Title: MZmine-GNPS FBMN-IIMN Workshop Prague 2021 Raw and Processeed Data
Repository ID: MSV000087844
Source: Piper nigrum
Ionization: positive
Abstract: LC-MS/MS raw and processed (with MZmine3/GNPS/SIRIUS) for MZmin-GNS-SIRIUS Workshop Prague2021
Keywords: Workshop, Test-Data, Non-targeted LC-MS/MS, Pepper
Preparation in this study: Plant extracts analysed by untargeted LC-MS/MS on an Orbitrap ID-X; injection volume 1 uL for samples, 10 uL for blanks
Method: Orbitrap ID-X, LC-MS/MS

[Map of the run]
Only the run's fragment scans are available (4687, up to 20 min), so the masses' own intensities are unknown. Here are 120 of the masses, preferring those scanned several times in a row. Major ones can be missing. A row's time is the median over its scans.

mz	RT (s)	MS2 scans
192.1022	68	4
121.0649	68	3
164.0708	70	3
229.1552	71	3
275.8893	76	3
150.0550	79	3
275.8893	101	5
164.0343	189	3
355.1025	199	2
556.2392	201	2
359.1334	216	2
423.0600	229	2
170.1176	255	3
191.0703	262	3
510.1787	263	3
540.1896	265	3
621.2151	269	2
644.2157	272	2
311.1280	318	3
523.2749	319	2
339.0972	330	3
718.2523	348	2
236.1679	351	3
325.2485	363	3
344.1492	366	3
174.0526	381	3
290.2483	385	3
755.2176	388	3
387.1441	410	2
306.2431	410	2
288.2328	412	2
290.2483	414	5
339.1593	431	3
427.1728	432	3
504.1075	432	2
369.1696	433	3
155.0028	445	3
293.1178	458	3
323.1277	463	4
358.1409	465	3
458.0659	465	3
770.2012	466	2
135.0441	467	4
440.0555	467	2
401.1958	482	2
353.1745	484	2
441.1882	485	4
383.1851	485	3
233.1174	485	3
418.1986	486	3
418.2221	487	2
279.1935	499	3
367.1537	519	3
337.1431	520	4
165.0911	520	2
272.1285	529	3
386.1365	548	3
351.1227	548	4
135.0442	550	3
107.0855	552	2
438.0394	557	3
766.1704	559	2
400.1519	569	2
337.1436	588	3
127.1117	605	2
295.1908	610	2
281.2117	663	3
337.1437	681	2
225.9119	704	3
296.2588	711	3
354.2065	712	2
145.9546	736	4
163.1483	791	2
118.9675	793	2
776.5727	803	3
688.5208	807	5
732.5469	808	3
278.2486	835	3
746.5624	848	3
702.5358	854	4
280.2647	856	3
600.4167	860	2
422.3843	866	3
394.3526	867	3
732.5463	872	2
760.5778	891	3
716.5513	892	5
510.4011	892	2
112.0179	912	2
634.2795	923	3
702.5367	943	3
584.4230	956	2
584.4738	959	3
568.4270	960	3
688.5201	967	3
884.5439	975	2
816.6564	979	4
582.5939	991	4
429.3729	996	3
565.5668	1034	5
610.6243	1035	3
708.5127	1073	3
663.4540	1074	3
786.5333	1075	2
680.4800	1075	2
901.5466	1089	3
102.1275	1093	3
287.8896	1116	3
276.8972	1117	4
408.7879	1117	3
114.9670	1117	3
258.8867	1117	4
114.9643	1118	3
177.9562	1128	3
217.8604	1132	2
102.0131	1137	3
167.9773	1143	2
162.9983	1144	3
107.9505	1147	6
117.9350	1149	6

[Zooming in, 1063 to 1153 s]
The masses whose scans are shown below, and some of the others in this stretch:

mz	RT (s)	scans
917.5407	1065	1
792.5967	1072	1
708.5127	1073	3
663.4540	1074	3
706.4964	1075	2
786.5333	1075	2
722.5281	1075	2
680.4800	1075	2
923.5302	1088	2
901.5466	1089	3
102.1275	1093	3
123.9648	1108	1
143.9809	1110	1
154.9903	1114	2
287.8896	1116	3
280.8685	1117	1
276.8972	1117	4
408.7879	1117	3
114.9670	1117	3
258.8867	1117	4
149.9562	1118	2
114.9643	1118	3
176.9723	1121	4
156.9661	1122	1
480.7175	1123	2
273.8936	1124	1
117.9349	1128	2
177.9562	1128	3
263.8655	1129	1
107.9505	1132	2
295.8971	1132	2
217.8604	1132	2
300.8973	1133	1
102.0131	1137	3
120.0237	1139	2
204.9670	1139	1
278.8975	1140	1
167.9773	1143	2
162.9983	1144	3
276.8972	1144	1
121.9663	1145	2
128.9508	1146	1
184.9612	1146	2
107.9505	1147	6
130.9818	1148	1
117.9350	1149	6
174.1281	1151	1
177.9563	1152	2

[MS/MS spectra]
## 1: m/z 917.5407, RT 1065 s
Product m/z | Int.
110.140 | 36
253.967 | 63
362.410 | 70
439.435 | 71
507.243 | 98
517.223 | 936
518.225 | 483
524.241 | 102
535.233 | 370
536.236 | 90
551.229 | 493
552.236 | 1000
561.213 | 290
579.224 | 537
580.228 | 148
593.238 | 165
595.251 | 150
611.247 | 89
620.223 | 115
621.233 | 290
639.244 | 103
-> C55H73N4O8+; most likely C55H72N4O8 as [M+H]+. No structure assigned. Likely class: Tetrapyrroles and derivatives.
Peak assignments: 639.244 C35H35N4O8+; 621.233 C35H33N4O7+; 620.223 C35H32N4O7+•; 611.247 C34H35N4O7+; 595.251 C34H35N4O6+; 593.238 C34H33N4O6+; 561.213 C33H29N4O5+; 552.236 C34H34NO6+; 524.241 C33H34NO5+; 518.225 C29H32N3O6+; 439.435 C26H55N4O+
Possible structures for C55H72N4O8 [M+H]+ (probability): C=CC1=C(C)C2=NC1=CC1=NC(=C(CC)C1=CO)C=C1N=C3C(=C1C)C(=O)OC(O)(C(=O)OC)C3=C1NC(=C2)C(C)C1CCC(=O)OCC=C(C)CCCC(C)CCCC(C)CCCC(C)C, p=0.45; something else, p=0.55

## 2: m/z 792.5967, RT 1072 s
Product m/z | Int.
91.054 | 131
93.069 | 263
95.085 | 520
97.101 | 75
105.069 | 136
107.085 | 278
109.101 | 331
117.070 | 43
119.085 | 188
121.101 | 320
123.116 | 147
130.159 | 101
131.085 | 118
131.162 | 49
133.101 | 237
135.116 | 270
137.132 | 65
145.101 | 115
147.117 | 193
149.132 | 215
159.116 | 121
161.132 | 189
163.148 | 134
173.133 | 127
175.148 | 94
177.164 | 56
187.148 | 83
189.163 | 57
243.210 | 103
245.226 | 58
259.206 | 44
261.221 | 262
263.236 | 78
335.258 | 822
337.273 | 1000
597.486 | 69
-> Likely the lipid HexCer 38:2;O3 (C44H83NO9, [M+Na]+). This ion alone may not settle the call.
Peak assignments: 597.486 C37H66NaO4+; 337.273 C21H37O3+; 335.258 C21H35O3+; 263.236 C18H31O+; 261.221 C18H29O+; 245.226 C18H29+; 243.210 C18H27+; 189.163 C14H21+; 187.148 C14H19+; 177.164 C13H21+; 175.148 C13H19+; 173.133 C13H17+; 163.148 C12H19+; 161.132 C12H17+; 159.116 C12H15+; 149.132 C11H17+; 147.117 C11H15+; 145.101 C11H13+; 137.132 C10H17+; 135.116 C10H15+; 133.101 C10H13+; 131.085 C10H11+; 130.159 C8H20N+; 123.116 C9H15+; 121.101 C9H13+; 119.085 C9H11+; 117.070 C9H9+; 109.101 C8H13+; 107.085 C8H11+; 105.069 C8H9+; 97.101 C7H13+; 95.085 C7H11+; 93.069 C7H9+; 91.054 C7H7+

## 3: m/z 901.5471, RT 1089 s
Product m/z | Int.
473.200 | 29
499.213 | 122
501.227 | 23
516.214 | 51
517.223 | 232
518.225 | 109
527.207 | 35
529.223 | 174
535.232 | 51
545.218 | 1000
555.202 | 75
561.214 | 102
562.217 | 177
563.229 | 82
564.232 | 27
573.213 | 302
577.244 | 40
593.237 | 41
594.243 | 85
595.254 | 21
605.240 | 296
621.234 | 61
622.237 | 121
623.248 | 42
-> C55H73N4O7+; most likely C55H72N4O7 as [M+H]+. No structure assigned. Likely class: Tetrapyrroles and derivatives.
Peak assignments: 623.248 C35H35N4O7+; 621.234 C35H33N4O7+; 605.240 C35H33N4O6+; 593.237 C34H33N4O6+; 562.217 C33H30N4O5+•; 535.232 C32H31N4O4+; 517.223 C32H29N4O3+

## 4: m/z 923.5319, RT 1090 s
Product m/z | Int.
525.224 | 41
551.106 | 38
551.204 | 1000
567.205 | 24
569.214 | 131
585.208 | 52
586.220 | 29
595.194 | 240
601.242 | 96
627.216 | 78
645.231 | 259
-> Comes out with scan 3, and the two masses fit one molecule, C55H72N4O7, as [M+H]+ there and [M+Na]+ here. So this ion is probably C55H72N4NaO7+.
Peak assignments: 595.194 C34H28N4NaO5+; 585.208 C33H30N4NaO5+; 569.214 C33H30N4NaO4+

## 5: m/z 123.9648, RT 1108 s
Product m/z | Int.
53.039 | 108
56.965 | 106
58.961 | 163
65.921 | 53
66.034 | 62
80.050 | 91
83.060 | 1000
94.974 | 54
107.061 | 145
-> No annotation.

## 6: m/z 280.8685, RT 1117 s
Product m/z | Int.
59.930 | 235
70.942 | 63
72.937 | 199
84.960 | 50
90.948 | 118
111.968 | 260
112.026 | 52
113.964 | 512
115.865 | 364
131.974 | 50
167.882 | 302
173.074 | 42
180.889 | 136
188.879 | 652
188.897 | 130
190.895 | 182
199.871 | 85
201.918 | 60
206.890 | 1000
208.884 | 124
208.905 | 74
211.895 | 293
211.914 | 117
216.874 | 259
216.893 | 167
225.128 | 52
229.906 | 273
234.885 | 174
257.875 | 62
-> Reads as inorganic or metal-containing ion.

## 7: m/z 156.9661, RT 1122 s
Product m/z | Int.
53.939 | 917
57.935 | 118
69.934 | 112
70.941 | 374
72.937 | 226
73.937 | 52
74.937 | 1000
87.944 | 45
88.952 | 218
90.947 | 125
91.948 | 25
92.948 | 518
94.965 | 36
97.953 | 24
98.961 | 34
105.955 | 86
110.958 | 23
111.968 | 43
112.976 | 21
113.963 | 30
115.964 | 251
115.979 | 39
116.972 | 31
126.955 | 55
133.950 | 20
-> Reads as inorganic or metal-containing ion.

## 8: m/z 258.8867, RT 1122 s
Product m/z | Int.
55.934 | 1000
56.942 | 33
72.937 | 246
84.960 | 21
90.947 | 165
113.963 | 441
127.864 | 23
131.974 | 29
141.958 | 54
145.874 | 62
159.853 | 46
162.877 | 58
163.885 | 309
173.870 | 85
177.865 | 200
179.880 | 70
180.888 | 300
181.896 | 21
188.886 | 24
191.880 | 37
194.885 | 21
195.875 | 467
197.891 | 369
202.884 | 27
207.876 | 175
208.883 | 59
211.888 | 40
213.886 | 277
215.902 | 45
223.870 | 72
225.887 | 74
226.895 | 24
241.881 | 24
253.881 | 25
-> Probably not a sample metabolite as such: iron adduct ion, FeC5HNO6S+.

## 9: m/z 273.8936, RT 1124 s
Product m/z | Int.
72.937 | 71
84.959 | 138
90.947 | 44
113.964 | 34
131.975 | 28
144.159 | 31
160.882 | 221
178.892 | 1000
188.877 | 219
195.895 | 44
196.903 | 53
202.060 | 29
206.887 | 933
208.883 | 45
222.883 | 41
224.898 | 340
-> Reads as inorganic or metal-containing ion.

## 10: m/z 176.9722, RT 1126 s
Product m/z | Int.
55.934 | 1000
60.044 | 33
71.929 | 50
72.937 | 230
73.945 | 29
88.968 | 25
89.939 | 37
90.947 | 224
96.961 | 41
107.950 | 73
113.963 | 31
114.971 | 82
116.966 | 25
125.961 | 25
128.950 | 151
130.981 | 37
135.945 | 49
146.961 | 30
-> Reads as inorganic or metal-containing ion.

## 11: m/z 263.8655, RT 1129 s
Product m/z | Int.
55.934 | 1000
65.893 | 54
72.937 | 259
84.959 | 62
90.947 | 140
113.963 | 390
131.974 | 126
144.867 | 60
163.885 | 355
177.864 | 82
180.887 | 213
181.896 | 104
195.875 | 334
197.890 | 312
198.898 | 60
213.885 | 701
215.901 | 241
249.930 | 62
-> Reads as inorganic or metal-containing ion.

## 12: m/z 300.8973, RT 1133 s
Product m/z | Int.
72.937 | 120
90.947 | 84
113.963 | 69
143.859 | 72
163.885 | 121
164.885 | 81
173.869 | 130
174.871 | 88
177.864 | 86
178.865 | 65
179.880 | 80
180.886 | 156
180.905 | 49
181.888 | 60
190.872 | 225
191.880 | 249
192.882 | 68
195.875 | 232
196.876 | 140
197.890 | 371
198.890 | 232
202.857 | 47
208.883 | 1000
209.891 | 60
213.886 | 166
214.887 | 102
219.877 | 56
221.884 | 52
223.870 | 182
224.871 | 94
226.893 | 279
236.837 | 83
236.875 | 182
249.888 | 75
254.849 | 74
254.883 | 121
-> Reads as inorganic or metal-containing ion.

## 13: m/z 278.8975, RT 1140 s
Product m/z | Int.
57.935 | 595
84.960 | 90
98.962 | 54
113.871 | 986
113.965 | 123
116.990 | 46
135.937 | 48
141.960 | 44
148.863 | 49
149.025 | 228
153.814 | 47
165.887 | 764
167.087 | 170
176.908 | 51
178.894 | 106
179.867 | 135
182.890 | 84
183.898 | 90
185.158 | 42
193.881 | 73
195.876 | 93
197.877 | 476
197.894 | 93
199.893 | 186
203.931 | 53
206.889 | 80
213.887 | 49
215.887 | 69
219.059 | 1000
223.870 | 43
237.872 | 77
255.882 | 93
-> Reads as inorganic or metal-containing ion.

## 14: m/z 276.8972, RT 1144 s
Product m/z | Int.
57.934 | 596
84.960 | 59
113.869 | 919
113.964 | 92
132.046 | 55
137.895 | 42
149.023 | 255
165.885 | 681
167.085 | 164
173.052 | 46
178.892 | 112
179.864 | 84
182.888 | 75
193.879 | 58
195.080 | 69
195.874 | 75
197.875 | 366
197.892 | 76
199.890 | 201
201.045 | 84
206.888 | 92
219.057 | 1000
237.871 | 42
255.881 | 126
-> Reads as inorganic or metal-containing ion.

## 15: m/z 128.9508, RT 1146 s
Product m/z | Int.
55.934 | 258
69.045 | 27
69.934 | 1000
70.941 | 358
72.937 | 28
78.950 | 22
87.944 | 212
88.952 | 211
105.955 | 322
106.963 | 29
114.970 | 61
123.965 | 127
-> Reads as inorganic or metal-containing ion.

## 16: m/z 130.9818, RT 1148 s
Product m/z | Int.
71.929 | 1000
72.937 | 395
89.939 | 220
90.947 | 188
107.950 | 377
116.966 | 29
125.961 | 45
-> Reads as inorganic or metal-containing ion.

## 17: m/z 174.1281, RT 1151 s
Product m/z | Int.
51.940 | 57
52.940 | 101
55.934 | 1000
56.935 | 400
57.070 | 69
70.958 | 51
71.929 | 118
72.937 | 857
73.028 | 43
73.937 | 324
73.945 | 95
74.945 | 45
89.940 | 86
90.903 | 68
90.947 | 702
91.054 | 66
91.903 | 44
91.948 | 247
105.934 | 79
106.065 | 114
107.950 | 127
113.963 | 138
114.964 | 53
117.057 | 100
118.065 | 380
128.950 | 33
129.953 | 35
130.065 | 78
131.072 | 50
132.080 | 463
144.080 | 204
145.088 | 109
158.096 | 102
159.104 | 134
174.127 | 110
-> Best ion formula, uncertain: C12H16N+. The call may need more than this one scan. Much of the strong signal is not assigned to this ion.

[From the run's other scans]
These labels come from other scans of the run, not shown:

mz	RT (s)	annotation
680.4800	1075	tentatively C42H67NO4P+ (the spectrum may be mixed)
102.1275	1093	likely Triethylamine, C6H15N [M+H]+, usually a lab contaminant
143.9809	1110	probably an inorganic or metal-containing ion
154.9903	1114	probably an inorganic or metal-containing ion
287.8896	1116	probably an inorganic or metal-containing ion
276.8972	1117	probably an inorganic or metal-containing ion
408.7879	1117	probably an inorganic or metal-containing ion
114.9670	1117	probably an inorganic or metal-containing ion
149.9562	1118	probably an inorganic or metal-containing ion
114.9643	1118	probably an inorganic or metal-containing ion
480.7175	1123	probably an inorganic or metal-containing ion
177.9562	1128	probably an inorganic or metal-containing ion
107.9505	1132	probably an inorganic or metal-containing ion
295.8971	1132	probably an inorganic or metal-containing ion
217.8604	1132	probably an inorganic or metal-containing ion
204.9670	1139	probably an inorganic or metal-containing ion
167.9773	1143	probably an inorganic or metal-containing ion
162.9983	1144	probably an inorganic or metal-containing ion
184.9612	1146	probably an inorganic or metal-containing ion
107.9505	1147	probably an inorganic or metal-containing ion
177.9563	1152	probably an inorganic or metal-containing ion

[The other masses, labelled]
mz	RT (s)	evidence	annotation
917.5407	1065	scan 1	probably C55H72N4O8 [M+H]+
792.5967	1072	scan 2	likely HexCer 38:2;O3, C44H83NO9 [M+Na]+
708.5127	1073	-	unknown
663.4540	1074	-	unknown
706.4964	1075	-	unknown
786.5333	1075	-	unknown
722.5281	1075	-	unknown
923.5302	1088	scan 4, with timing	probably [M+Na]+ of the molecule that gives 901.5466 (C55H72N4O7)
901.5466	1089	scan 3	probably C55H72N4O7 [M+H]+
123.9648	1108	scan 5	unknown
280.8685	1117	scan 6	probably an inorganic or metal-containing ion
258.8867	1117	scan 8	probably an iron adduct ion
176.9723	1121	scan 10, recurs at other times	probably an inorganic or metal-containing ion (perhaps background, or a peak's tail)
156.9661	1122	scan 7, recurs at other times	probably an inorganic or metal-containing ion (perhaps background, or a peak's tail)
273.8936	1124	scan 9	probably an inorganic or metal-containing ion
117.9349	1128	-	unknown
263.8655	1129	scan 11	probably an inorganic or metal-containing ion
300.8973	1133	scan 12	probably an inorganic or metal-containing ion
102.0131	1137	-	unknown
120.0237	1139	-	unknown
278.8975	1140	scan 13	probably an inorganic or metal-containing ion
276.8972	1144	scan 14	probably an inorganic or metal-containing ion
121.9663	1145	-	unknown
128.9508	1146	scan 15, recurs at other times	probably an inorganic or metal-containing ion (perhaps background, or a peak's tail)
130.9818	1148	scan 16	probably an inorganic or metal-containing ion
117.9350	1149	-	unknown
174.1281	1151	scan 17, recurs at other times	tentatively C12H16N+ (the spectrum may be mixed) (perhaps background, or a peak's tail)

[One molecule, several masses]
- At 1089 s, 2 masses probably come from one molecule, C55H72N4O7: 901.5466 [M+H]+ and 923.5302 [M+Na]+.